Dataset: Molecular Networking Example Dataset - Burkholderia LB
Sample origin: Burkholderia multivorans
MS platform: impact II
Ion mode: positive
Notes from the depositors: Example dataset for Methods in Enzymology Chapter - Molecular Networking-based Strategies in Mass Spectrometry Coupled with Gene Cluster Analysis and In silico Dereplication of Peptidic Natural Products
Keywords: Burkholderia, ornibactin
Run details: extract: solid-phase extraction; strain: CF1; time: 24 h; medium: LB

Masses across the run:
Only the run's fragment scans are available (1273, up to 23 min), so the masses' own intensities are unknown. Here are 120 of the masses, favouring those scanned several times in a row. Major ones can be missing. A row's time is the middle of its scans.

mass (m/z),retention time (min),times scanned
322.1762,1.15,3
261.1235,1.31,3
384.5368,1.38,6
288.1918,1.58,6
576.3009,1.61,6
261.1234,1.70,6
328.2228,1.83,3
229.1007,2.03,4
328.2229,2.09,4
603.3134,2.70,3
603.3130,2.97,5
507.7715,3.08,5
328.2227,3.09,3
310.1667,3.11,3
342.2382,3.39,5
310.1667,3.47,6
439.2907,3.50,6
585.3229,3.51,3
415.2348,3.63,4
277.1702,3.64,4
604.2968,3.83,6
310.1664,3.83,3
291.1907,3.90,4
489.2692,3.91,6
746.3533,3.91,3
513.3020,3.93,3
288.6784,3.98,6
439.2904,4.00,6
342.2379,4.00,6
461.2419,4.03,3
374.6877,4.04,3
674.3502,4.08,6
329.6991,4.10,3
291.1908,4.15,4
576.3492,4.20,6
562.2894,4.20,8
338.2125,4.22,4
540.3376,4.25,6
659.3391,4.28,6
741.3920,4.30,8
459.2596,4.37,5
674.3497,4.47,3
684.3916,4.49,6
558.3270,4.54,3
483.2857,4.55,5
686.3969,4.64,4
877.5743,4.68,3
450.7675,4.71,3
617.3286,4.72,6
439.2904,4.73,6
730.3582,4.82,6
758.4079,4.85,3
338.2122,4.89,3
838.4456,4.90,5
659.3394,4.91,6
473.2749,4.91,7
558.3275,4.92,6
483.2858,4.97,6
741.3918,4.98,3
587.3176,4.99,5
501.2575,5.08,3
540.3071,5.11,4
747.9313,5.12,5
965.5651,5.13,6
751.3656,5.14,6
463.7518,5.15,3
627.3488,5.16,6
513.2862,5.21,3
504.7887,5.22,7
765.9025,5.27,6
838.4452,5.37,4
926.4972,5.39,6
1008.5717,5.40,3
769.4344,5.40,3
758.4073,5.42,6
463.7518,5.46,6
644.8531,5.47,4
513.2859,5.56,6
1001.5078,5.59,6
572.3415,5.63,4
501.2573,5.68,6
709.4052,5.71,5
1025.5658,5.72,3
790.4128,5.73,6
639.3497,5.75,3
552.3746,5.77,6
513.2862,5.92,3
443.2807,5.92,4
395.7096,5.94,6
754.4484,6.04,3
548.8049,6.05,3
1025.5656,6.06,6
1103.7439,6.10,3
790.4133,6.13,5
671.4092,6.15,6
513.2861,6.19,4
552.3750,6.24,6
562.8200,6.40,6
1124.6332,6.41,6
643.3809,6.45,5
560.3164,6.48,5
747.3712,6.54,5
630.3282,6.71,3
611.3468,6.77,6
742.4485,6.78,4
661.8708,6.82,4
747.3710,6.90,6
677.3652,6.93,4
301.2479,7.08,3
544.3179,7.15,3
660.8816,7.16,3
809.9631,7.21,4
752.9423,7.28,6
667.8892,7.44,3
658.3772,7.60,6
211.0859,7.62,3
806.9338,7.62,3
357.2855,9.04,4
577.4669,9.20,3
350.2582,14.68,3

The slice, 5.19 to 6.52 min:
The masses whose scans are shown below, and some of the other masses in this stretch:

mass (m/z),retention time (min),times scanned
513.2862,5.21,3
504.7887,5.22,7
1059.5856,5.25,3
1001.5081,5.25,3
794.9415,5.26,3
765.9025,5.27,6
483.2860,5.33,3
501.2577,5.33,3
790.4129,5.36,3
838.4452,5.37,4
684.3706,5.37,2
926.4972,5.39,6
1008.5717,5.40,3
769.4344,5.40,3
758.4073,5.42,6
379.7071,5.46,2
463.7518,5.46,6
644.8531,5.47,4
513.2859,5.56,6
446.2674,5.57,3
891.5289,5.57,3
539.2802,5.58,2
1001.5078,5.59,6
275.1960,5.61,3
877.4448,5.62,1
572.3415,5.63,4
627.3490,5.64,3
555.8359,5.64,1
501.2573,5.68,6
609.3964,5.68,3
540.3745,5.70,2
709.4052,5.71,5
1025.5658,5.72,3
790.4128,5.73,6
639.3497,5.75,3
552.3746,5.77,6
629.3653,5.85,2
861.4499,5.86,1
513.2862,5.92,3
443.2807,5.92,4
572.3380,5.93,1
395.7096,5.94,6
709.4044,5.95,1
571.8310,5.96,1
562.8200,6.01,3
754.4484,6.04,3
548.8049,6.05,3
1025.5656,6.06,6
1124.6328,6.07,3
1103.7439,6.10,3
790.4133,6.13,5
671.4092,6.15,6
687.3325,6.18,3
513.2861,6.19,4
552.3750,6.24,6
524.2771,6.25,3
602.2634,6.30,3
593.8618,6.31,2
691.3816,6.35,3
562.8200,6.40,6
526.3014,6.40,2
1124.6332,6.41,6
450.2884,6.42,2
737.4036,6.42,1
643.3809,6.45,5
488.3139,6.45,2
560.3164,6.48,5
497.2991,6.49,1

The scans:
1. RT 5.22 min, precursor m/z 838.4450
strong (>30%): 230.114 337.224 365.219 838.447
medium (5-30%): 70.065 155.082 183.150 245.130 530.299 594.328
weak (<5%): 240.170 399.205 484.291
C41H60N9O10+; most likely C41H59N9O10 as [M+H]+. No structure assigned.
Chance of each structure for C41H59N9O10 [M+H]+: CCC(C)C(NC(=O)C1CCCN1C(=O)CNC(=O)C1CCCN1C(=O)C(Cc1ccccc1)NC(=O)C1CCCN1)C(=O)N1CCCC1C(=O)NC(CC(N)=O)C(=O)O, p=0.43; CC(C)CC(NC(=O)C1CCCN1C(=O)CNC(=O)C1CCCN1C(=O)C(Cc1ccccc1)NC(=O)C1CCCN1)C(=O)N1CCCC1C(=O)NC(CC(N)=O)C(=O)O (in silico), p=0.03; something else, p=0.54
Fragment ions: 70.065 C4H8N+; 155.082 C7H11N2O2+; 838.447 C41H60N9O10+ precursor

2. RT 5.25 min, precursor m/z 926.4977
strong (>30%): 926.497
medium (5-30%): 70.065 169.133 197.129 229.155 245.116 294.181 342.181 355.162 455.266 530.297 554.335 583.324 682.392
Tentative composition C45H68N9O12+.
Chance of each structure for C45H67N9O12 [M+H]+: CCC(C)C(NC(=O)C(Cc1ccccc1)NC(=O)C1CCCN1C(=O)C1CCCN1C(=O)C(N)C(C)C)C(=O)NC(CCC(N)=O)C(=O)N1CCCC1C(=O)NC(CCC(=O)O)C(=O)O, p=0.11; CC(C)CC(NC(=O)C(Cc1ccccc1)NC(=O)C1CCCN1C(=O)C1CCCN1C(=O)C(N)C(C)C)C(=O)NC(CCC(N)=O)C(=O)N1CCCC1C(=O)NC(CCC(=O)O)C(=O)O (in silico), p=0.03; something else, p=0.86
Fragment ions: 70.065 C4H8N+; 169.133 C9H17N2O+; 197.129 C10H17N2O2+; 229.155 C11H21N2O3+; 926.497 C45H68N9O12+ precursor

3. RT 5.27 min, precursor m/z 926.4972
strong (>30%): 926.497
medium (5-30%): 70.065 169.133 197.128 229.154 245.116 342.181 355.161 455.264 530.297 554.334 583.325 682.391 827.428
Tentative composition C45H68N9O12+.
Fragment ions: 70.065 C4H8N+; 169.133 C9H17N2O+; 197.128 C10H17N2O2+; 229.154 C11H21N2O3+; 827.428 C40H59N8O11+; 926.497 C45H68N9O12+ precursor

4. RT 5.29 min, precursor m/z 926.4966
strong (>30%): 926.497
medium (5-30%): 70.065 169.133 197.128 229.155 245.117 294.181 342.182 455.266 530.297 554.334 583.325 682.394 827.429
Tentative composition C45H68N9O12+.
Fragment ions: 70.065 C4H8N+; 169.133 C9H17N2O+; 197.128 C10H17N2O2+; 229.155 C11H21N2O3+; 294.181 C15H24N3O3+; 827.429 C40H59N8O11+; 926.497 C45H68N9O12+ precursor

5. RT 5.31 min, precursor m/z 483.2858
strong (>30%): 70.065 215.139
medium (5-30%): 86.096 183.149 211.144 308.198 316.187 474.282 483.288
Fragments with one fitting formula: 86.096 C5H12N+, 70.065 C4H8N+.

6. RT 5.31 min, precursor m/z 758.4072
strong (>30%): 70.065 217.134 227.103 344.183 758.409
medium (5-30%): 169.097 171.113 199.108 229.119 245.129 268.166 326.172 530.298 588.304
C37H56N7O10+; most likely C37H55N7O10 as [M+H]+. No structure assigned.
Chance of each structure for C37H55N7O10 [M+H]+: CC(NC(=O)C(N)C(C)C)C(=O)N1CCCC1C(=O)NC(Cc1ccccc1)C(=O)N1CCCC1C(=O)NC(CCC(=O)O)C(=O)NC(C(=O)O)C(C)C (in silico), p=0.15; something else, p=0.85
Fragment ions: 70.065 C4H8N+; 169.097 C8H13N2O2+; 171.113 C8H15N2O2+; 199.108 C9H15N2O3+; 217.134 C13H17N2O+; 245.129 C14H17N2O2+; 268.166 C13H22N3O3+; 758.409 C37H56N7O10+ precursor

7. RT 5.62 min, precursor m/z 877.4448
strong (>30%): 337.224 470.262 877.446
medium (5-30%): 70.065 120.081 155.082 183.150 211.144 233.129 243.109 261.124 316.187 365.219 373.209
C44H61N8O11+; most likely C44H60N8O11 as [M+H]+. No structure assigned.
Fragment ions: 70.065 C4H8N+; 120.081 C8H10N+; 155.082 C7H11N2O2+; 211.144 C11H19N2O2+; 233.129 C13H17N2O2+; 877.446 C44H61N8O11+ precursor

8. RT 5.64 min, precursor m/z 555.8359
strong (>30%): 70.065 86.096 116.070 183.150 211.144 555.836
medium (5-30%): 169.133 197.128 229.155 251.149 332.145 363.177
Fragments with one fitting formula: 116.070 C5H10NO2+, 86.096 C5H12N+, 70.065 C4H8N+.

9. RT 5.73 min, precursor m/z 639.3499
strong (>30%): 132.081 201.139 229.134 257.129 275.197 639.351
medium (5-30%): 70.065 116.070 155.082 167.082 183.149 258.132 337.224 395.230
C33H47N6O7+; most likely C33H46N6O7 as [M+H]+. No structure assigned. A better scan would help confirm this.
Fragment ions: 70.065 C4H8N+; 116.070 C5H10NO2+; 132.081 C9H10N+; 155.082 C7H11N2O2+; 167.082 C8H11N2O2+; 201.139 C13H17N2+; 229.134 C14H17N2O+; 257.129 C15H17N2O2+; 639.351 C33H47N6O7+ precursor

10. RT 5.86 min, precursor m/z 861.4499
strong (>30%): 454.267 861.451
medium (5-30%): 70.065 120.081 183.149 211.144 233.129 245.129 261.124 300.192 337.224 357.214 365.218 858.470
Tentative composition C44H61N8O10+.
Fragment ions: 70.065 C4H8N+; 120.081 C8H10N+; 211.144 C11H19N2O2+; 233.129 C13H17N2O2+; 245.129 C14H17N2O2+; 861.451 C44H61N8O10+ precursor

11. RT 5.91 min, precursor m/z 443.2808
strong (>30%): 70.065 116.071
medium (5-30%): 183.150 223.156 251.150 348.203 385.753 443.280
Fragments with one fitting formula: 116.071 C5H10NO2+, 70.065 C4H8N+.

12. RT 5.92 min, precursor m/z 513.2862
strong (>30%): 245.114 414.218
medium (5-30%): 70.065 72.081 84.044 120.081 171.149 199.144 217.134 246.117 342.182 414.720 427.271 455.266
Fragments with one fitting formula: 72.081 C4H10N+, 70.065 C4H8N+.

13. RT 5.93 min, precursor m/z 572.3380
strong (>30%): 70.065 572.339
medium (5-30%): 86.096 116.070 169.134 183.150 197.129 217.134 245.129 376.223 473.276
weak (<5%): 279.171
Tentatively CC(C)CC(NC(=O)C(Cc1ccccc1)NC(=O)C1CCCN1C(=O)C1CCCN1C(=O)C(N)C(C)C)C(=O)O or a related isomer (C30H45N5O6, [M+H]+). A better scan would help confirm this.
Fragment ions: 70.065 C4H8N+; 86.096 C5H12N+; 116.070 C5H10NO2+; 169.134 C9H17N2O+; 197.129 C10H17N2O2+; 217.134 C13H17N2O+; 245.129 C14H17N2O2+; 473.276 C25H37N4O5+; 572.339 C30H46N5O6+ precursor

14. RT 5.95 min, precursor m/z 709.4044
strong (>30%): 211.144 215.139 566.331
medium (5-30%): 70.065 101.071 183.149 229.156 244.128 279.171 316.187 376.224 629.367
Fragments with one fitting formula: 101.071 C4H9N2O+, 70.065 C4H8N+.

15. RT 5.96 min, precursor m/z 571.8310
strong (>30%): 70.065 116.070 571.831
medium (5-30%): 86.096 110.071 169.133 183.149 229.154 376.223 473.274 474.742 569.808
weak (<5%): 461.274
Fragments with one fitting formula: 116.070 C5H10NO2+, 86.096 C5H12N+, 70.065 C4H8N+.

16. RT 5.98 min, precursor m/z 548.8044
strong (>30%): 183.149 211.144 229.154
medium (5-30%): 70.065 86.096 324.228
Fragments with one fitting formula: 86.096 C5H12N+, 70.065 C4H8N+.

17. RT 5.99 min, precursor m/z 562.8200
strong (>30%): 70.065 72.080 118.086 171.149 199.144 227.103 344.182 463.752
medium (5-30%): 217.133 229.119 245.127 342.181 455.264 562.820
Fragments with one fitting formula: 118.086 C5H12NO2+, 72.080 C4H10N+, 70.065 C4H8N+.

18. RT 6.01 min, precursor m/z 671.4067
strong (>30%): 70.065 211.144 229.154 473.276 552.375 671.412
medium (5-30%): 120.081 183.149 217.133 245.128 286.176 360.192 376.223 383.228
Tentative composition C35H55N6O7+. A better scan would help confirm this.
Chance of each structure for C35H54N6O7 [M+H]+: CC(C)CC(NC(=O)C(Cc1ccccc1)NC(=O)C1CCCN1C(=O)C1CCCN1C(=O)C(NC(=O)C(N)C(C)C)C(C)C)C(=O)O, p=0.26; something else, p=0.74
Fragment ions: 70.065 C4H8N+; 120.081 C8H10N+; 211.144 C11H19N2O2+; 217.133 C13H17N2O+; 229.154 C11H21N2O3+; 245.128 C14H17N2O2+; 286.176 C13H24N3O4+; 671.412 C35H55N6O7+ precursor

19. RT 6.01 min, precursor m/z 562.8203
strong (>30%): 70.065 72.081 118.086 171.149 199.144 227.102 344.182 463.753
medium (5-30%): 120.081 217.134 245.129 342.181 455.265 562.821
Fragments with one fitting formula: 118.086 C5H12NO2+, 72.081 C4H10N+, 70.065 C4H8N+.

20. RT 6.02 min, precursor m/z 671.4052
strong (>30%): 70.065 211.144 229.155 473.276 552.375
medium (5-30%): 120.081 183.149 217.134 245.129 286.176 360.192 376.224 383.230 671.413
Fragments with one fitting formula: 70.065 C4H8N+.

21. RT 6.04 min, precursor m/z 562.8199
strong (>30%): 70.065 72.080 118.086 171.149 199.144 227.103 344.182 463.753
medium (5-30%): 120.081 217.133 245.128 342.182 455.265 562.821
Fragments with one fitting formula: 120.081 C8H10N+, 118.086 C5H12NO2+, 72.080 C4H10N+, 70.065 C4H8N+.

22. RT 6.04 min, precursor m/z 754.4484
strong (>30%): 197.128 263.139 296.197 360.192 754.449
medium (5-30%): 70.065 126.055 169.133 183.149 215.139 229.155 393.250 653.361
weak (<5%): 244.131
C39H60N7O8+; most likely C39H59N7O8 as [M+H]+. No structure assigned.
Chance of each structure for C39H59N7O8 [M+H]+: CC(C)C(N)C(=O)N1CCCC1C(=O)NC(C(=O)NC(C(=O)N1CCCC1C(=O)N1CCCC1C(=O)NC(Cc1ccccc1)C(=O)O)C(C)C)C(C)C (in silico), p=0.12; something else, p=0.88
Fragment ions: 70.065 C4H8N+; 126.055 C6H8NO2+; 169.133 C9H17N2O+; 197.128 C10H17N2O2+; 215.139 C10H19N2O3+; 229.155 C11H21N2O3+; 263.139 C14H19N2O3+; 296.197 C15H26N3O3+; 754.449 C39H60N7O8+ precursor

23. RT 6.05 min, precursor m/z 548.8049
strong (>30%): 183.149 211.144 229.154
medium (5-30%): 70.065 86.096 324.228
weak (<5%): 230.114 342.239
Fragments with one fitting formula: 86.096 C5H12N+, 70.065 C4H8N+.

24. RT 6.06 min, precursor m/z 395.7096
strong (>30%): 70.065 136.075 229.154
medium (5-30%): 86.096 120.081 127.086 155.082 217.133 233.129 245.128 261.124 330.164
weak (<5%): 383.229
Fragments with one fitting formula: 86.096 C5H12N+, 70.065 C4H8N+.

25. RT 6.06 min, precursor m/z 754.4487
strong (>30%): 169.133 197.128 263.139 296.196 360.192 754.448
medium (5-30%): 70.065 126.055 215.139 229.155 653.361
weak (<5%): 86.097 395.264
C39H60N7O8+; most likely C39H59N7O8 as [M+H]+. No structure assigned.
Chance of each structure for C39H59N7O8 [M+H]+: CC(C)C(N)C(=O)N1CCCC1C(=O)NC(C(=O)NC(C(=O)N1CCCC1C(=O)N1CCCC1C(=O)NC(Cc1ccccc1)C(=O)O)C(C)C)C(C)C (in silico), p=0.12; something else, p=0.88
Fragment ions: 70.065 C4H8N+; 86.097 C5H12N+; 126.055 C6H8NO2+; 169.133 C9H17N2O+; 197.128 C10H17N2O2+; 215.139 C10H19N2O3+; 229.155 C11H21N2O3+; 263.139 C14H19N2O3+; 296.196 C15H26N3O3+; 653.361 C34H49N6O7+; 754.448 C39H60N7O8+ precursor

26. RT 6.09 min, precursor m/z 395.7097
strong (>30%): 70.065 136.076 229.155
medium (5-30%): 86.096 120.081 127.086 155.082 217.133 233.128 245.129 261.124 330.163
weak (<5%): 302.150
Fragments with one fitting formula: 86.096 C5H12N+, 70.065 C4H8N+.

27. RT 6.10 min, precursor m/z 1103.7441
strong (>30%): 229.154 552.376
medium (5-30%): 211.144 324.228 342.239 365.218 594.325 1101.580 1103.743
The ion is C56H99N10O12+. Some main peaks are unassigned, so the spectrum may be mixed.

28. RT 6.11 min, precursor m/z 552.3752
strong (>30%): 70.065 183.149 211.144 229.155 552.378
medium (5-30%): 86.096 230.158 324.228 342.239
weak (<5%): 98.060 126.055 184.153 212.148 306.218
C28H50N5O6+; most likely C28H49N5O6 as [M+H]+. No structure assigned.
Chance of each structure for C28H49N5O6 [M+H]+: CC(C)CC(N)C(=O)N1CCCC1C(=O)NC(CC(C)C)C(=O)N1CCCC1C(=O)NC(CC(C)C)C(=O)O, p=0.15; CCC(C)C(N)C(=O)N1CCCC1C(=O)NC(C(=O)N1CCCC1C(=O)NC(C(=O)O)C(C)CC)C(C)CC (in silico), p=0.03; something else, p=0.82
Fragment ions: 70.065 C4H8N+; 86.096 C5H12N+; 98.060 C5H8NO+; 126.055 C6H8NO2+; 211.144 C11H19N2O2+; 229.155 C11H21N2O3+; 306.218 C17H28N3O2+; 324.228 C17H30N3O3+; 342.239 C17H32N3O4+; 552.378 C28H50N5O6+ precursor

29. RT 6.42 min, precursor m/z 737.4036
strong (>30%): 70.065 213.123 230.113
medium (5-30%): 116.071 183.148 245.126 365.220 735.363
Fragments with one fitting formula: 116.071 C5H10NO2+, 70.065 C4H8N+.

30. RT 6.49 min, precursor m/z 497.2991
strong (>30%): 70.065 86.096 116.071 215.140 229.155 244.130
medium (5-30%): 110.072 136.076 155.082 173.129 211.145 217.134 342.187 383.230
Tentative composition C24H41N4O7+.
Fragment ions: 70.065 C4H8N+; 86.096 C5H12N+; 110.072 C5H8N3+; 116.071 C5H10NO2+; 136.076 C8H10NO+; 155.082 C7H11N2O2+; 173.129 C8H17N2O2+; 211.145 C11H19N2O2+; 215.140 C10H19N2O3+; 217.134 C13H17N2O+; 229.155 C11H21N2O3+; 244.130 C10H18N3O4+; 342.187 C17H28NO6+

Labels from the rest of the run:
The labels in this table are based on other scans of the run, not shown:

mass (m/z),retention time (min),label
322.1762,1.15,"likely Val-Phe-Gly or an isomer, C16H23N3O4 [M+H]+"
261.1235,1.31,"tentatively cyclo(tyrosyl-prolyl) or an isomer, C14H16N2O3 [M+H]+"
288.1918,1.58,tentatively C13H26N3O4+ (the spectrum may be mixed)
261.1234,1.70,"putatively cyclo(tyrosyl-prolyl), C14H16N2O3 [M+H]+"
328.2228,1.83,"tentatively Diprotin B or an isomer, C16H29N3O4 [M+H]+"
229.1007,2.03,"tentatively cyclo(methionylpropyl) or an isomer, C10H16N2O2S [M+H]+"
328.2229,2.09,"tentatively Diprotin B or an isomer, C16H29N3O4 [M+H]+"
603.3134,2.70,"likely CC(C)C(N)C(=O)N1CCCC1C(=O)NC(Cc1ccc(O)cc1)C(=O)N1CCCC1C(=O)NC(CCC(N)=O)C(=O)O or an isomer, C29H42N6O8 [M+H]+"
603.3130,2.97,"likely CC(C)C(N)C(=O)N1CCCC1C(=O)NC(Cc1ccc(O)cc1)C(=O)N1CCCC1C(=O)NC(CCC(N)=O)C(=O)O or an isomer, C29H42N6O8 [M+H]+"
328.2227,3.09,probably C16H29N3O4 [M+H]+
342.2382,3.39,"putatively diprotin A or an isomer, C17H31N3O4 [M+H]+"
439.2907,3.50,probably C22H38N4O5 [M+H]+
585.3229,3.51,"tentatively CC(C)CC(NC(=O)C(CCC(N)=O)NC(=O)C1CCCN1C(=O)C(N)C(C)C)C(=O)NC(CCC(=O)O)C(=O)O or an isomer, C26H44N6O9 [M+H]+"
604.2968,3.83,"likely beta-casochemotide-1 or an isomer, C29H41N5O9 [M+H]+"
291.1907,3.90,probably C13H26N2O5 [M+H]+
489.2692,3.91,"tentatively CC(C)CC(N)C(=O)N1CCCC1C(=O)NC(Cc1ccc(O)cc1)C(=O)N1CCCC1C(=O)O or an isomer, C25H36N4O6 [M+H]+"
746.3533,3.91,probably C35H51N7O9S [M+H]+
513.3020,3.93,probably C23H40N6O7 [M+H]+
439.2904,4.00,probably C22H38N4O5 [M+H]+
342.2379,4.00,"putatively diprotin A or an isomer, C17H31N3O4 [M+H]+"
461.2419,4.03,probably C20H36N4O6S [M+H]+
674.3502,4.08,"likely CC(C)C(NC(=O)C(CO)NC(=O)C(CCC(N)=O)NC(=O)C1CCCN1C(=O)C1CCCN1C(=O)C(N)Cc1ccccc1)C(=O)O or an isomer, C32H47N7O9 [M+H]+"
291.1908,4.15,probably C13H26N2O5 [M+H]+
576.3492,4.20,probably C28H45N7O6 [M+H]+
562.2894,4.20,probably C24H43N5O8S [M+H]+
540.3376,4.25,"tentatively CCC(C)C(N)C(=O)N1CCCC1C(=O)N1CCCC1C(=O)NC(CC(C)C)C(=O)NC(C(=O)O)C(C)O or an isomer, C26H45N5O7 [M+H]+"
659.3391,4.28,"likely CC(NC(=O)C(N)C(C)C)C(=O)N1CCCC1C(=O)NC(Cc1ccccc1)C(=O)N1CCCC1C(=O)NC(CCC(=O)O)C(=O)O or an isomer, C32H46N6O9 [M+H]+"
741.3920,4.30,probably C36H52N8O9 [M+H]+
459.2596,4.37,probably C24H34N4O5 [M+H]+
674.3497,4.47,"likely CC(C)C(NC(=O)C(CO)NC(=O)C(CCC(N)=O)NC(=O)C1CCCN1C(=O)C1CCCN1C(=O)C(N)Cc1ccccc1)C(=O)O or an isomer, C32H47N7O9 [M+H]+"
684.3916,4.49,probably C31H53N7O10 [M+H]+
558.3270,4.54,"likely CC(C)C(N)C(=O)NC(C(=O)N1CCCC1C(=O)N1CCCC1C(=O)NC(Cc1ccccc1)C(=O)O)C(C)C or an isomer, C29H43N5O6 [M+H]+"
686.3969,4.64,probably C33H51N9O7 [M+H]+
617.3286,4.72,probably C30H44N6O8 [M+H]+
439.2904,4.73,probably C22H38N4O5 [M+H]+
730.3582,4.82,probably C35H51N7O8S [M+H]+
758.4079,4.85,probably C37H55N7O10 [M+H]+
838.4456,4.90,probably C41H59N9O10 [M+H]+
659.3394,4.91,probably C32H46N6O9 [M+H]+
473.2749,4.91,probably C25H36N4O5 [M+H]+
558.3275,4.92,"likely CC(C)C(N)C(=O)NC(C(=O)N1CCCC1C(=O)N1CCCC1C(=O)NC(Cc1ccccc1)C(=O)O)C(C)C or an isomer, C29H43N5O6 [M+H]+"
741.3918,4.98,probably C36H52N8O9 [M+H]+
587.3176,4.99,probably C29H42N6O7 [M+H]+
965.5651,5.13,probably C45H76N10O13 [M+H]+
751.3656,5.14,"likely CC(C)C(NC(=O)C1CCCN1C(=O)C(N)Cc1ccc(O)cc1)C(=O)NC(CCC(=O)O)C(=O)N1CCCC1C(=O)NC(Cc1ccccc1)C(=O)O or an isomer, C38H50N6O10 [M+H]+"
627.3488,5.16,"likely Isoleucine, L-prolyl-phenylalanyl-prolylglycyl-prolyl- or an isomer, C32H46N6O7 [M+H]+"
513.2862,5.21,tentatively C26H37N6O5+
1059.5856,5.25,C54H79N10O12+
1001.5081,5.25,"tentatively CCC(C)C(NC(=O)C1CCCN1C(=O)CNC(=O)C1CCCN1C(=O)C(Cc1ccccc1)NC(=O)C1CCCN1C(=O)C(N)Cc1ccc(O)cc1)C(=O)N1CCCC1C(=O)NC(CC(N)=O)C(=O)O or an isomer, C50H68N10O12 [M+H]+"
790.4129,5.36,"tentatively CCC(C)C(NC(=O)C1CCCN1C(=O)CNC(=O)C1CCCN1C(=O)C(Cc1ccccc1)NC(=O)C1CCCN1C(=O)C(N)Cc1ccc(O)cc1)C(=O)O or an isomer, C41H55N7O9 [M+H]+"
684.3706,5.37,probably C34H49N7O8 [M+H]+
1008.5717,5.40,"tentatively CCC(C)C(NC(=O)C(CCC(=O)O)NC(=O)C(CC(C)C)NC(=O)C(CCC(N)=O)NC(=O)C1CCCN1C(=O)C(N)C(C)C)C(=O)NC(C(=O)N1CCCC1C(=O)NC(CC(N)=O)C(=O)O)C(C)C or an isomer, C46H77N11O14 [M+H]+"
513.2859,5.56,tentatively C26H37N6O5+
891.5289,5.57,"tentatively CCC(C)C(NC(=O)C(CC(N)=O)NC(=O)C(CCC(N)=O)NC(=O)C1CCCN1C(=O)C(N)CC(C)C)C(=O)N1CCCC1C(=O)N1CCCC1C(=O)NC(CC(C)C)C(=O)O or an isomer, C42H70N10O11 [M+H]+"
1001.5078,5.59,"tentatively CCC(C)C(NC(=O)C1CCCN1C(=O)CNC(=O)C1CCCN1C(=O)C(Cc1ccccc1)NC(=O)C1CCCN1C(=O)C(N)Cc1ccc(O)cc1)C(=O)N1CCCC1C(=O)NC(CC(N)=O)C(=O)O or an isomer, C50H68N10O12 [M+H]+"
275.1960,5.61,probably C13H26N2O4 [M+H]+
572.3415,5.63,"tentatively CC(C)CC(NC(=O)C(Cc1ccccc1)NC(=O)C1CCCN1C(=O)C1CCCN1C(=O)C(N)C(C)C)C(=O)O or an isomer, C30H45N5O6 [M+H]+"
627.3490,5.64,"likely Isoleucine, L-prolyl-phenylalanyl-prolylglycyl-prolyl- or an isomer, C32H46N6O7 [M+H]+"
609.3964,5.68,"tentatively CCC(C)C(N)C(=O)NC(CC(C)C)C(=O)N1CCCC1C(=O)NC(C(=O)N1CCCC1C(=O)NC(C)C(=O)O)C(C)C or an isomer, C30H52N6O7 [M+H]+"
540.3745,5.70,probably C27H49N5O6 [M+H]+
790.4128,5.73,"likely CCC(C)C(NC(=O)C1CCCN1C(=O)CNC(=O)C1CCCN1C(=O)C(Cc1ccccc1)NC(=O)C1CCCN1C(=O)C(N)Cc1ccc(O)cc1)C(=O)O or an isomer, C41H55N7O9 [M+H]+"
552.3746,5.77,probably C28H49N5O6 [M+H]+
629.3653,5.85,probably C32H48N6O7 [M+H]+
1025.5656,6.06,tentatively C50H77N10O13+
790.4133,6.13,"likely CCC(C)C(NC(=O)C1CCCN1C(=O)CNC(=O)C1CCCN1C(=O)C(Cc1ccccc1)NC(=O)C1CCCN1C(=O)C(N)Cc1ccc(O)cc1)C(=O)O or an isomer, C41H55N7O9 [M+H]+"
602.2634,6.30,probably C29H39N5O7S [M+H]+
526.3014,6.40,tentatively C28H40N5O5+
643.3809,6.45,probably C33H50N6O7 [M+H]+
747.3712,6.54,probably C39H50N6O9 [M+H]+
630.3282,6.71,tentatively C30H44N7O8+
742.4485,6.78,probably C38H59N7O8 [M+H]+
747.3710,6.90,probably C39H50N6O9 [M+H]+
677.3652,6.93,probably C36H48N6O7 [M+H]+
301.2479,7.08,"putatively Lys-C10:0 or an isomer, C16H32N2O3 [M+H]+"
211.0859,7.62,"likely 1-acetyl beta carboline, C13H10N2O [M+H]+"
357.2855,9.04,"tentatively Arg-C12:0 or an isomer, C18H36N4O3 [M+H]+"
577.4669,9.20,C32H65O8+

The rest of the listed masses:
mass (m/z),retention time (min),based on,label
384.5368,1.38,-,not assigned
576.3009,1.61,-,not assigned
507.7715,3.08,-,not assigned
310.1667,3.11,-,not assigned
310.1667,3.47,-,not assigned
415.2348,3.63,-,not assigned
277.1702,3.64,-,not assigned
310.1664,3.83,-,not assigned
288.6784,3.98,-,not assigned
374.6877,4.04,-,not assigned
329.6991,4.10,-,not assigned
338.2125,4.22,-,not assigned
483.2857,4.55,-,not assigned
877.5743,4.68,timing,probably [2M+H]+ of the molecule that gives 439.2904 (C22H38N4O5)
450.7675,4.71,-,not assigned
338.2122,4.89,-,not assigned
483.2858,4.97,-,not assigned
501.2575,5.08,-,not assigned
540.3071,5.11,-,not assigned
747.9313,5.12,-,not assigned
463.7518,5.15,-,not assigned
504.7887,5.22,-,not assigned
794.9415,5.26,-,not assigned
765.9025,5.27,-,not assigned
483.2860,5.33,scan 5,not assigned
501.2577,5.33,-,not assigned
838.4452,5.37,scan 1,probably C41H59N9O10 [M+H]+
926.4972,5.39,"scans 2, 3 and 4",tentatively C45H68N9O12+
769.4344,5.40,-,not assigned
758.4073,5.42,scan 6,probably C37H55N7O10 [M+H]+
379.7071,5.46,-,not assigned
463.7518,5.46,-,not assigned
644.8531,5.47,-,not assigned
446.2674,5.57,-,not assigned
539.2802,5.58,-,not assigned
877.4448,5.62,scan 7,probably C44H60N8O11 [M+H]+
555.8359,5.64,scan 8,not assigned
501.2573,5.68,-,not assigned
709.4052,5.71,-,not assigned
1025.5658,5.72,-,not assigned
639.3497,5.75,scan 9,probably C33H46N6O7 [M+H]+
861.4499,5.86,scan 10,tentatively C44H61N8O10+
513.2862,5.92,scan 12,not assigned
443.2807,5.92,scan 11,not assigned
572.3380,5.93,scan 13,"tentatively CC(C)CC(NC(=O)C(Cc1ccccc1)NC(=O)C1CCCN1C(=O)C1CCCN1C(=O)C(N)C(C)C)C(=O)O or an isomer, C30H45N5O6 [M+H]+"
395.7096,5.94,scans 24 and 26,not assigned
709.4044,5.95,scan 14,not assigned
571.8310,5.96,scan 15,not assigned
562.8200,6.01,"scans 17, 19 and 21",not assigned
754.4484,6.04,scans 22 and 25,probably C39H59N7O8 [M+H]+
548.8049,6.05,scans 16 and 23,not assigned
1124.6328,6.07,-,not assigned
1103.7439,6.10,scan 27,probably C56H99N10O12+ (the spectrum may be mixed)
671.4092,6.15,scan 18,tentatively C35H55N6O7+
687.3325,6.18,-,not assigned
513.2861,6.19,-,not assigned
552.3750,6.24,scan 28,probably C28H49N5O6 [M+H]+
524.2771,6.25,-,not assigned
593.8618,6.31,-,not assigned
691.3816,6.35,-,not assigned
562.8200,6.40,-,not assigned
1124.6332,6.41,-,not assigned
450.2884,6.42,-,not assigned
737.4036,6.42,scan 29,not assigned
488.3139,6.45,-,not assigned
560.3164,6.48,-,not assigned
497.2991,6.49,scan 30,tentatively C24H41N4O7+
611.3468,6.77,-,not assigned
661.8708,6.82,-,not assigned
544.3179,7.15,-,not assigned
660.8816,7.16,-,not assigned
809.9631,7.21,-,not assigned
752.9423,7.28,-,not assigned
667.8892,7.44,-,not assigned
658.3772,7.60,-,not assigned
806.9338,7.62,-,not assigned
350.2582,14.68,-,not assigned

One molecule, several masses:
- At 4.73 min, 2 masses probably come from one molecule, C22H38N4O5: 439.2904 [M+H]+ and 877.5743 [2M+H]+.